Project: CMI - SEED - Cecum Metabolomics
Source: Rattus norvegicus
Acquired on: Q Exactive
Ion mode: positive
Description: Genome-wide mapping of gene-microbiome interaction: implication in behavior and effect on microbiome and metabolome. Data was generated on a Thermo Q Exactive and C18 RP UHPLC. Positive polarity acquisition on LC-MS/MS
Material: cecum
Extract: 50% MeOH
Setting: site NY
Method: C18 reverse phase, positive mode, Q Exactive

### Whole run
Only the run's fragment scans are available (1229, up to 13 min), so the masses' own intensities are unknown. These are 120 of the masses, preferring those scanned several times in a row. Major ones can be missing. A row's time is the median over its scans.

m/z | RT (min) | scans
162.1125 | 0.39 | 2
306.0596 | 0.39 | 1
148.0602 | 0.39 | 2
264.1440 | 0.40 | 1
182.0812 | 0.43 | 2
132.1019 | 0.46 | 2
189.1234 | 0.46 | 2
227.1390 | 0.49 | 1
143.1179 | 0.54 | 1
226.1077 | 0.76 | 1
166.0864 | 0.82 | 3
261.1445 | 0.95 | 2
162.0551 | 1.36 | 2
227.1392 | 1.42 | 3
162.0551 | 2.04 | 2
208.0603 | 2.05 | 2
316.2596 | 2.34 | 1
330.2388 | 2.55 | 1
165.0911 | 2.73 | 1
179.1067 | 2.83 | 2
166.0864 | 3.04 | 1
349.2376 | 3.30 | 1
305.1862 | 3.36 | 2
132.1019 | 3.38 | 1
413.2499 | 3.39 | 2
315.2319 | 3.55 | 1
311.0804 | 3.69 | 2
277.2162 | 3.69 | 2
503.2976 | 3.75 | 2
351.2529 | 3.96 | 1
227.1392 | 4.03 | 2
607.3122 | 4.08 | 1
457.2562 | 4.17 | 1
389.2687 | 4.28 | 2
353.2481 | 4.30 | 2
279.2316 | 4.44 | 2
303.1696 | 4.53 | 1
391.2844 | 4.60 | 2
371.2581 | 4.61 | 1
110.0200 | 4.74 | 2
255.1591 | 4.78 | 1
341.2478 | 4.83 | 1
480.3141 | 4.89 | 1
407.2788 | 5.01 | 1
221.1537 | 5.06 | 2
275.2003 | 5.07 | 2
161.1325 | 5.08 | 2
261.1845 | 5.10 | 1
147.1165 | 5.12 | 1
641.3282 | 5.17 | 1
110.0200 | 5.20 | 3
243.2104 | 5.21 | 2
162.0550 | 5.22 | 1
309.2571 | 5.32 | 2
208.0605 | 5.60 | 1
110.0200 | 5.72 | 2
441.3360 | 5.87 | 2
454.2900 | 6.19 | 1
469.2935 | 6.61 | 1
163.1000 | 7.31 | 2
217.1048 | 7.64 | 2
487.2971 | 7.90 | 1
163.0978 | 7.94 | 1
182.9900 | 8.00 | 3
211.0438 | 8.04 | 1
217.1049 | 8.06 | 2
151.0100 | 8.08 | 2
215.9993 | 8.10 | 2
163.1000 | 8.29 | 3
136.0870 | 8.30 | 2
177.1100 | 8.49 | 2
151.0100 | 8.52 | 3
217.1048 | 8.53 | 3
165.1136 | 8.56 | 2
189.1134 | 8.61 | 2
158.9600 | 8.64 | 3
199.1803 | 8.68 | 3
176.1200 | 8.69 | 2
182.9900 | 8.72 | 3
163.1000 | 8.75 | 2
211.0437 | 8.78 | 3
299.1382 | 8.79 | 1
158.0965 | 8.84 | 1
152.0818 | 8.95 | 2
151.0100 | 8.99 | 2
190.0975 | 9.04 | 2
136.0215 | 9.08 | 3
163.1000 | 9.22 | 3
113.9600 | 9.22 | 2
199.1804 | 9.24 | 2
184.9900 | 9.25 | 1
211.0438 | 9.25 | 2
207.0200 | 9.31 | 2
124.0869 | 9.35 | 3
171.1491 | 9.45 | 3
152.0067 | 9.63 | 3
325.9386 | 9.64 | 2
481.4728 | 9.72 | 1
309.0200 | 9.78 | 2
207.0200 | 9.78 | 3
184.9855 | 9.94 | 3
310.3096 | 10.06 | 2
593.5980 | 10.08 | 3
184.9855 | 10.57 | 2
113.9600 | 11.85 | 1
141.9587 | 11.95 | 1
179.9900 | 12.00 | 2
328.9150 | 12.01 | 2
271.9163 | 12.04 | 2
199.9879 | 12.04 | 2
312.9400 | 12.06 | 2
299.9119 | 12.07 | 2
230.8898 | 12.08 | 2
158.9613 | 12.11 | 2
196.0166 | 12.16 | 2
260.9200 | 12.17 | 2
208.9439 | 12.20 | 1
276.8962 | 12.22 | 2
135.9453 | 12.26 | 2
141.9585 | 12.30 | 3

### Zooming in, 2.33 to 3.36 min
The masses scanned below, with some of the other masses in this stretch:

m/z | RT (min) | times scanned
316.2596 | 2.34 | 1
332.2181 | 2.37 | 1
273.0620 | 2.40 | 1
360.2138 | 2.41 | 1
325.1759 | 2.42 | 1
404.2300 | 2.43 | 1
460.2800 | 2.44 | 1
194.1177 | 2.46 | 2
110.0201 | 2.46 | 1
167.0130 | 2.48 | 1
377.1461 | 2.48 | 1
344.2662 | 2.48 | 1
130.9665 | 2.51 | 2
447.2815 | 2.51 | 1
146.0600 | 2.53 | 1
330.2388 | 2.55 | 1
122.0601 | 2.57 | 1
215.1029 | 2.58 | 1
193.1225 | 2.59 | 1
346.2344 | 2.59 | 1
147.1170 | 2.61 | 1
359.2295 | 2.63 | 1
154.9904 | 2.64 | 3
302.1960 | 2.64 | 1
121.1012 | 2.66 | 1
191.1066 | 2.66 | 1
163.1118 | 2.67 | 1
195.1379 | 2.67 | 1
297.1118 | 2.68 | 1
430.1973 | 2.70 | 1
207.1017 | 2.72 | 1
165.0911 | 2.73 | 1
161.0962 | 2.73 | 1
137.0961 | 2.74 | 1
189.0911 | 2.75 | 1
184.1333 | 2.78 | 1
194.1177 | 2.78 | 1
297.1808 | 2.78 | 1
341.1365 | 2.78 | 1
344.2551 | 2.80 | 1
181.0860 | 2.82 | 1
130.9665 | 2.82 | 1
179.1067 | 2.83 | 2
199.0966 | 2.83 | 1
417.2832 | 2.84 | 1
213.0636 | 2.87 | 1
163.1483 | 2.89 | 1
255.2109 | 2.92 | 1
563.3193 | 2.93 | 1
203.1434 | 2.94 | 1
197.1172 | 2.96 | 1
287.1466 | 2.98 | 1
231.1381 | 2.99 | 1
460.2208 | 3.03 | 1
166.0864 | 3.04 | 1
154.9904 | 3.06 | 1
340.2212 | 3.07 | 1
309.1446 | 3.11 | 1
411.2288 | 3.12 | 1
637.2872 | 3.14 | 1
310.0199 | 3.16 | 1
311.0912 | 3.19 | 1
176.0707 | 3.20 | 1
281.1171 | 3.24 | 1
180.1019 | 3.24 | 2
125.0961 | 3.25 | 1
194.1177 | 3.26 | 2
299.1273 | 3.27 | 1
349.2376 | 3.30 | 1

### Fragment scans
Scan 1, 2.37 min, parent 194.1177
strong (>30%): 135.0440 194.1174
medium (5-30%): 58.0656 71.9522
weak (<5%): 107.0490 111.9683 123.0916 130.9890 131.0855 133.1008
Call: [M]+ of C11H16NO2; best candidate, uncertain: (4-carboxyphenyl)methyl-trimethylazanium, C[N+](C)(C)Cc1ccc(C(=O)O)cc1.
Ranked candidates for C11H16NO2 [M]+:
- 0.57 (4-carboxyphenyl)methyl-trimethylazanium, C[N+](C)(C)Cc1ccc(C(=O)O)cc1
- 0.06 (3-carboxyphenyl)methyl-trimethylazanium, C[N+](C)(C)Cc1cccc(C(=O)O)c1
- 0.37 other
Fragment ions:
- 58.0656 = C3H8N+
- 107.0490 = C7H7O+
- 133.1008 = C10H13+
- 135.0440 = C8H7O2+
- 194.1174 = C11H16NO2+ precursor

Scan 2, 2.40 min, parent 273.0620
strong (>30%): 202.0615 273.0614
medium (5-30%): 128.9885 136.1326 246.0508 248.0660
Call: Ion formula probably C12H9N4O4+.
Ranked candidates for C12H8N4O4 [M+H]+:
- 0.11 7-methyl-2,4-dioxo-1H-benzo[g]pteridine-8-carboxylic acid, Cc1cc2nc3c(=O)[nH]c(=O)[nH]c3nc2cc1C(=O)O
- 0.04 8-methyl-2,4-dioxo-1H-benzo[g]pteridine-7-carboxylic acid, Cc1cc2nc3[nH]c(=O)[nH]c(=O)c3nc2cc1C(=O)O
- 0.03 10-methyl-2,4-dioxobenzo[g]pteridine-7-carboxylic acid, Cn1c2nc(=O)[nH]c(=O)c-2nc2cc(C(=O)O)ccc21
- 0.82 other
Fragment ions:
- 202.0615 = C10H8N3O2+
- 246.0508 = C11H8N3O4+
- 273.0614 = C12H9N4O4+ precursor

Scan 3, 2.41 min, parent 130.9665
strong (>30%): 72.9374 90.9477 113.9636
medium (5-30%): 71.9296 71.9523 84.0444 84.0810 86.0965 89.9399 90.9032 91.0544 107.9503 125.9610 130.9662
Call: Likely inorganic or metal-containing ion.

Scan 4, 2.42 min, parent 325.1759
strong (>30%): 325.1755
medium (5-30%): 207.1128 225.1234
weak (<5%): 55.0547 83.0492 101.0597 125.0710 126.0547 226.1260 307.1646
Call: Ion formula probably C16H25N2O5+. A better scan would help confirm this.
Fragment ions:
- 55.0547 = C4H7+
- 83.0492 = C5H7O+
- 101.0597 = C5H9O2+
- 125.0710 = C6H9N2O+
- 126.0547 = C6H8NO2+
- 207.1128 = C11H15N2O2+
- 225.1234 = C11H17N2O3+
- 307.1646 = C16H23N2O4+
- 325.1755 = C16H25N2O5+ precursor

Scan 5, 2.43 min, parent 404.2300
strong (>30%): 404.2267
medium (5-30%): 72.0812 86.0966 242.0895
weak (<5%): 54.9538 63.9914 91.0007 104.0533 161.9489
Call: Low-mass fragments fit 86.0966 C5H12N+, 72.0812 C4H10N+.

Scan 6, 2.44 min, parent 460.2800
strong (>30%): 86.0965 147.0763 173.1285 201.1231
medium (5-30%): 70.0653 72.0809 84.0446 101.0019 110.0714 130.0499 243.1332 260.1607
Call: Candidate ion formulas, none certain: C25H38N3O5+, score 0.70. Top candidate: [M+H]+ of C25H37N3O5. If C25H38N3O5+: fragments: 260.1607 C11H22N3O4+, 243.1332 C11H19N2O4+, 201.1231 C9H17N2O3+, 173.1285 C8H17N2O2+, 147.0763 C5H11N2O3+, 130.0499 C5H8NO3+, 110.0714 C5H8N3+, 86.0965 C5H12N+, 84.0446 C4H6NO+, 72.0809 C4H10N+, 70.0653 C4H8N+.

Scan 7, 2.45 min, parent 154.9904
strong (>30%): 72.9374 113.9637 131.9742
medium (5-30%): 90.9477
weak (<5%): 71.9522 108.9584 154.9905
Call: Likely inorganic or metal-containing ion.

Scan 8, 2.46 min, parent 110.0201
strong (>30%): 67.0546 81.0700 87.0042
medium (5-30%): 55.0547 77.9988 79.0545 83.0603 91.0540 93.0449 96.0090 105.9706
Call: Likely inorganic or metal-containing ion. A better scan would help confirm this.

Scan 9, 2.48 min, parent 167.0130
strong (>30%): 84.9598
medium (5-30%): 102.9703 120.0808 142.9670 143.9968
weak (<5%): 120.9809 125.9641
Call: Likely calcium adduct ion: CaC5H7N2O2+.

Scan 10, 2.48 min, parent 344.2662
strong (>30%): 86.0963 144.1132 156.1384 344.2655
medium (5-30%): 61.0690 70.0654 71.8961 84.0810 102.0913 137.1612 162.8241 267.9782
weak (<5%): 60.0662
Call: Low-mass fragments fit 156.1384 C9H18NO+, 144.1132 C6H14N3O+, 102.0913 C5H12NO+, 86.0963 C5H12N+, 84.0810 C5H10N+, 70.0654 C4H8N+.

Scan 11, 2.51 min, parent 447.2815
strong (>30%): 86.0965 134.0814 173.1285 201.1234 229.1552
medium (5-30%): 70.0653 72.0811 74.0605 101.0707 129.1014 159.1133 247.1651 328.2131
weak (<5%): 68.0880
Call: C20H39N4O7+; most likely C20H38N4O7 as [M+H]+. No structure assigned.
Fragment ions:
- 70.0653 = C4H8N+
- 72.0811 = C4H10N+
- 74.0605 = C3H8NO+
- 86.0965 = C5H12N+
- 101.0707 = C4H9N2O+
- 129.1014 = C6H13N2O+
- 134.0814 = C5H12NO3+
- 159.1133 = C7H15N2O2+
- 173.1285 = C8H17N2O2+
- 201.1234 = C9H17N2O3+
- 229.1552 = C11H21N2O3+
- 247.1651 = C11H23N2O4+
- 328.2131 = C17H30NO5+

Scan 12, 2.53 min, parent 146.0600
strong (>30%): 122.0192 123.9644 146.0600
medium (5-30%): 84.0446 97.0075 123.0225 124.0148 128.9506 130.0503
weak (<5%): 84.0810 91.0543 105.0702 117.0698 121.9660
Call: Composition C9H8NO+; not identified further. Some main peaks are unassigned, so the spectrum may be mixed.

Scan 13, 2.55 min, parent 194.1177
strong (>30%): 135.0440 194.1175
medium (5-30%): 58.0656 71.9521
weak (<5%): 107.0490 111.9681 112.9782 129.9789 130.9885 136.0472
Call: [M]+ of C11H16NO2; best candidate, uncertain: (4-carboxyphenyl)methyl-trimethylazanium, C[N+](C)(C)Cc1ccc(C(=O)O)cc1.
Ranked candidates for C11H16NO2 [M]+:
- 0.57 (4-carboxyphenyl)methyl-trimethylazanium, C[N+](C)(C)Cc1ccc(C(=O)O)cc1
- 0.06 (3-carboxyphenyl)methyl-trimethylazanium, C[N+](C)(C)Cc1cccc(C(=O)O)c1
- 0.37 other
Fragment ions:
- 58.0656 = C3H8N+
- 135.0440 = C8H7O2+
- 194.1175 = C11H16NO2+ precursor

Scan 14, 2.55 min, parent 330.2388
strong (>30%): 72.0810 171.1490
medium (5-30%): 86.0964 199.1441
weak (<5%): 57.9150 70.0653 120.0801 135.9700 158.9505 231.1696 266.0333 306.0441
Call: C16H32N3O4+; most likely C16H31N3O4 as [M+H]+. No structure assigned.
Ranked candidates for C16H31N3O4 [M+H]+:
- 0.29 Val-Val-Leu, CC(C)CC(NC(=O)C(NC(=O)C(N)C(C)C)C(C)C)C(=O)O
- 0.18 Val-Val-Ile, CCC(C)C(NC(=O)C(NC(=O)C(N)C(C)C)C(C)C)C(=O)O
- 0.53 other
Fragment ions:
- 72.0810 = C4H10N+
- 86.0964 = C5H12N+
- 171.1490 = C9H19N2O+
- 199.1441 = C10H19N2O2+
- 231.1696 = C11H23N2O3+

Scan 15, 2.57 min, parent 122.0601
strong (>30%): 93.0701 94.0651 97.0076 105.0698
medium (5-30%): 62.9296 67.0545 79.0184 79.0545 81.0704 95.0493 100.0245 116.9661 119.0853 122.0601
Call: Composition C7H8NO+; not identified further.

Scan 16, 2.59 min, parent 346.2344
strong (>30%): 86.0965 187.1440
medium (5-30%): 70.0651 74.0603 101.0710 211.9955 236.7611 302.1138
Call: [M+H]+ of C16H31N3O5; a weak lead is Thr-Ile-Leu, CCC(C)C(NC(=O)C(N)C(C)O)C(=O)NC(CC(C)C)C(=O)O or something close to it. Class: Polypeptides.
Ranked candidates for C16H31N3O5 [M+H]+:
- 0.08 Thr-Ile-Leu, CCC(C)C(NC(=O)C(N)C(C)O)C(=O)NC(CC(C)C)C(=O)O
- 0.05 Thr-Ile-Ile, CCC(C)C(NC(=O)C(NC(=O)C(N)C(C)O)C(C)CC)C(=O)O
- 0.05 Thr-Leu-Leu, CC(C)CC(NC(=O)C(CC(C)C)NC(=O)C(N)C(C)O)C(=O)O
- 0.04 Thr-Leu-Ile, CCC(C)C(NC(=O)C(CC(C)C)NC(=O)C(N)C(C)O)C(=O)O
- 0.78 other
Fragment ions:
- 70.0651 = C4H8N+
- 74.0603 = C3H8NO+
- 86.0965 = C5H12N+
- 101.0710 = C4H9N2O+
- 187.1440 = C9H19N2O2+

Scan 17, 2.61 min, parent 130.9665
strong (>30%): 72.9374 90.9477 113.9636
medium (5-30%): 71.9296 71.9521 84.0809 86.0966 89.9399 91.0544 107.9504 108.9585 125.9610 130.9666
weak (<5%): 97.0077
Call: Likely inorganic or metal-containing ion.

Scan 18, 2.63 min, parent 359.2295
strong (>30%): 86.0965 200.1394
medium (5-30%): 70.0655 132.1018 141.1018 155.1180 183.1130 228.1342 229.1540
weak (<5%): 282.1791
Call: [M+H]+ of C16H30N4O5; a weak lead is Asn-Ile-Leu, CCC(C)C(NC(=O)C(N)CC(N)=O)C(=O)NC(CC(C)C)C(=O)O or something close to it. Class: Polypeptides.
Fragment ions:
- 70.0655 = C4H8N+
- 86.0965 = C5H12N+
- 132.1018 = C6H14NO2+
- 141.1018 = C7H13N2O+
- 155.1180 = C8H15N2O+
- 183.1130 = C9H15N2O2+
- 200.1394 = C9H18N3O2+
- 228.1342 = C10H18N3O3+
- 229.1540 = C11H21N2O3+

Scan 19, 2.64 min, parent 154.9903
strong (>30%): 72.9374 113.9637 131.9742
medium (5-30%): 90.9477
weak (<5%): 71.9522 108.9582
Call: Likely inorganic or metal-containing ion.

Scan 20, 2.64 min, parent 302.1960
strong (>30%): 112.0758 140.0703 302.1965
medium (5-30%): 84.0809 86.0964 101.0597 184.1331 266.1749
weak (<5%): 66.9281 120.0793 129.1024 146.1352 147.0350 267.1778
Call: C15H28NO5+; most likely C15H27NO5 as [M+H]+. No structure assigned.
Fragment ions:
- 84.0809 = C5H10N+
- 86.0964 = C5H12N+
- 101.0597 = C5H9O2+
- 112.0758 = C6H10NO+
- 140.0703 = C7H10NO2+
- 184.1331 = C10H18NO2+
- 266.1749 = C15H24NO3+
- 302.1965 = C15H28NO5+ precursor

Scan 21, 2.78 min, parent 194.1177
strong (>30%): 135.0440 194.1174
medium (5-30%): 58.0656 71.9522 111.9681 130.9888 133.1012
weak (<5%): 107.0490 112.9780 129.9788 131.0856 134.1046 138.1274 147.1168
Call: C11H16NO2+; most likely C11H16NO2 as [M]+. No structure assigned.
Ranked candidates for C11H16NO2 [M]+:
- 0.48 (4-carboxyphenyl)methyl-trimethylazanium, C[N+](C)(C)Cc1ccc(C(=O)O)cc1
- 0.03 (3-carboxyphenyl)methyl-trimethylazanium, C[N+](C)(C)Cc1cccc(C(=O)O)c1
- 0.49 other
Fragment ions:
- 58.0656 = C3H8N+
- 133.1012 = C10H13+
- 135.0440 = C8H7O2+
- 194.1174 = C11H16NO2+ precursor

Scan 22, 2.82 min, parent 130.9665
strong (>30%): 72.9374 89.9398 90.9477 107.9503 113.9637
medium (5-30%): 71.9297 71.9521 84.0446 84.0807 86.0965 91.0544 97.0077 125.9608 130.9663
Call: Likely inorganic or metal-containing ion.

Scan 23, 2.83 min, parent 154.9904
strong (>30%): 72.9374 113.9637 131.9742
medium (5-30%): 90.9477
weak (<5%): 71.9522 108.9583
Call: Likely inorganic or metal-containing ion.

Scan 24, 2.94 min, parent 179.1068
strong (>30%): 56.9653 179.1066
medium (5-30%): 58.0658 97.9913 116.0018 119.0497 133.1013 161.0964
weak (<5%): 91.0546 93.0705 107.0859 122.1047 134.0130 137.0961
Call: Composition C11H15O2+; not identified further. A better scan would help confirm this.

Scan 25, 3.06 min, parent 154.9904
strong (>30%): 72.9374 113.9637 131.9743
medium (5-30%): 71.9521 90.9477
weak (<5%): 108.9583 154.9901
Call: Likely inorganic or metal-containing ion.

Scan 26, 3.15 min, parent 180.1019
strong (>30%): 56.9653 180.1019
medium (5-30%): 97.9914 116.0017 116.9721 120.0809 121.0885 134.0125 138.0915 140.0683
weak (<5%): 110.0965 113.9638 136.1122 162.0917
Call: Composition C10H14NO2+; not identified further.

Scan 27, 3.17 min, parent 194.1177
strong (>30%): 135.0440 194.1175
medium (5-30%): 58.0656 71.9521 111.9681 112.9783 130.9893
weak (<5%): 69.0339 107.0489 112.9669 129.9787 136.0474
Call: C11H16NO2+; most likely C11H16NO2 as [M]+. No structure assigned.
Ranked candidates for C11H16NO2 [M]+:
- 0.48 (4-carboxyphenyl)methyl-trimethylazanium, C[N+](C)(C)Cc1ccc(C(=O)O)cc1
- 0.03 (3-carboxyphenyl)methyl-trimethylazanium, C[N+](C)(C)Cc1cccc(C(=O)O)c1
- 0.49 other
Fragment ions:
- 58.0656 = C3H8N+
- 135.0440 = C8H7O2+
- 194.1175 = C11H16NO2+ precursor

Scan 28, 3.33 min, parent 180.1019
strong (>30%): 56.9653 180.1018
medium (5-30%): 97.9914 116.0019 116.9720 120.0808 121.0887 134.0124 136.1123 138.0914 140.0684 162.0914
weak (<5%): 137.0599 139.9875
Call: Composition C10H14NO2+; not identified further.

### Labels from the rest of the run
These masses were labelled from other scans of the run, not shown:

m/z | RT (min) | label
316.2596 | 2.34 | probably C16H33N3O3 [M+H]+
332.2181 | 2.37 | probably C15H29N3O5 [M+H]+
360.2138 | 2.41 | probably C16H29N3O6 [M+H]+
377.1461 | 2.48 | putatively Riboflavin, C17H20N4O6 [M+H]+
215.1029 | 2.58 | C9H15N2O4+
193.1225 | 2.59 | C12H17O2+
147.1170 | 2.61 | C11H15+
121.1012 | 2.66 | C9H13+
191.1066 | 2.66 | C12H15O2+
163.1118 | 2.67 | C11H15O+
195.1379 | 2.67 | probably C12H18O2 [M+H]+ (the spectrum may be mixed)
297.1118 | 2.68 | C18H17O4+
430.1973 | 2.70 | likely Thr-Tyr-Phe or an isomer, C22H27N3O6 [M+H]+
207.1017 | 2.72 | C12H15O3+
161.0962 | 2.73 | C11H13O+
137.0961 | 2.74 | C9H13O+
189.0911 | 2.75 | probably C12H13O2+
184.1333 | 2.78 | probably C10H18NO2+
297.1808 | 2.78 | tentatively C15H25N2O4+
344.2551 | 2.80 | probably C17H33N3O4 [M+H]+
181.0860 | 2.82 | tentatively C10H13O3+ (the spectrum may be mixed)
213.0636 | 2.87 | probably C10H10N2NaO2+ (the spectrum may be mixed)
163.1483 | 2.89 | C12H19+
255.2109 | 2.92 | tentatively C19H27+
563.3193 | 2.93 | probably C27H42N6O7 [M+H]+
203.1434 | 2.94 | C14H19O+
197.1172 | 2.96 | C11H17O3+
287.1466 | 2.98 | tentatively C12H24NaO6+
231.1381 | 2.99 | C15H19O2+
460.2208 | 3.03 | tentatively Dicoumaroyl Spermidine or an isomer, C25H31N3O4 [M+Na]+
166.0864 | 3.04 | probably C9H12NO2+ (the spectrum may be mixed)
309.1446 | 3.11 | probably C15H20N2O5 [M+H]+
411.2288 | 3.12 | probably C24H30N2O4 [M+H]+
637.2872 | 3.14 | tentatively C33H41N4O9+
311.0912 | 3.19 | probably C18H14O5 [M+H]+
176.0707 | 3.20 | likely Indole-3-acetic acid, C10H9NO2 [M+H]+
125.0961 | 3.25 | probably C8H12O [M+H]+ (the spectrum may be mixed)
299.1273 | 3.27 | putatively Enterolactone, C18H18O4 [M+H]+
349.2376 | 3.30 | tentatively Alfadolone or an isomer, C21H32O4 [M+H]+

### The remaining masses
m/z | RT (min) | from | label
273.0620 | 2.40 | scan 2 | tentatively C12H9N4O4+
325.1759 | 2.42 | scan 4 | tentatively C16H25N2O5+
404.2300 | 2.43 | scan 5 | unknown
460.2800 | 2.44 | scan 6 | unknown
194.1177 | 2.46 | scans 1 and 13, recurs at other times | tentatively (4-carboxyphenyl)methyl-trimethylazanium, C11H16NO2 [M]+, usually a lab contaminant (perhaps background, or a peak's tail)
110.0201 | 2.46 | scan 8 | probably an inorganic or metal-containing ion
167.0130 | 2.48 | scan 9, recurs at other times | probably a calcium adduct ion (perhaps background, or a peak's tail)
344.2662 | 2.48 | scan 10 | unknown
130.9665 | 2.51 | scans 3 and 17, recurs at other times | probably an inorganic or metal-containing ion (perhaps background, or a peak's tail)
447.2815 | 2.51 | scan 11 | probably C20H38N4O7 [M+H]+
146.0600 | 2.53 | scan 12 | probably C9H8NO+ (the spectrum may be mixed)
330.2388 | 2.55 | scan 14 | probably C16H31N3O4 [M+H]+
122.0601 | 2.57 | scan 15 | probably C7H8NO+
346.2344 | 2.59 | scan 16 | tentatively Thr-Ile-Leu or an isomer, C16H31N3O5 [M+H]+
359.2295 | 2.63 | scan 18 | tentatively Asn-Ile-Leu or an isomer, C16H30N4O5 [M+H]+
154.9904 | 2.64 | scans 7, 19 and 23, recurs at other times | probably an inorganic or metal-containing ion (perhaps background, or a peak's tail)
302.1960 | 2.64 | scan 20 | probably C15H27NO5 [M+H]+
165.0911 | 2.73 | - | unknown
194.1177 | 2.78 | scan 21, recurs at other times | probably C11H16NO2 [M]+ (perhaps background, or a peak's tail)
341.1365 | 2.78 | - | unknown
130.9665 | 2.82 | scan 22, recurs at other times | probably an inorganic or metal-containing ion (perhaps background, or a peak's tail)
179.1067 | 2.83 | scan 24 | probably C11H15O2+
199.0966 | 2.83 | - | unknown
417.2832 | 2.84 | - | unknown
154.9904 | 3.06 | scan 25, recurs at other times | probably an inorganic or metal-containing ion (perhaps background, or a peak's tail)
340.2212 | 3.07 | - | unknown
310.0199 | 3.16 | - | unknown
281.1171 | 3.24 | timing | probably [M+H-H2O]+ of the molecule that gives 299.1273 (putatively Enterolactone)
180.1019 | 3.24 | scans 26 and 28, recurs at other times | probably C10H14NO2+ (perhaps background, or a peak's tail)
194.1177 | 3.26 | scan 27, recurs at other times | probably C11H16NO2 [M]+ (perhaps background, or a peak's tail)

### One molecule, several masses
- At 3.27 min, 2 masses probably come from one molecule, putatively Enterolactone (C18H18O4): 299.1273 [M+H]+ and 281.1171 [M+H-H2O]+.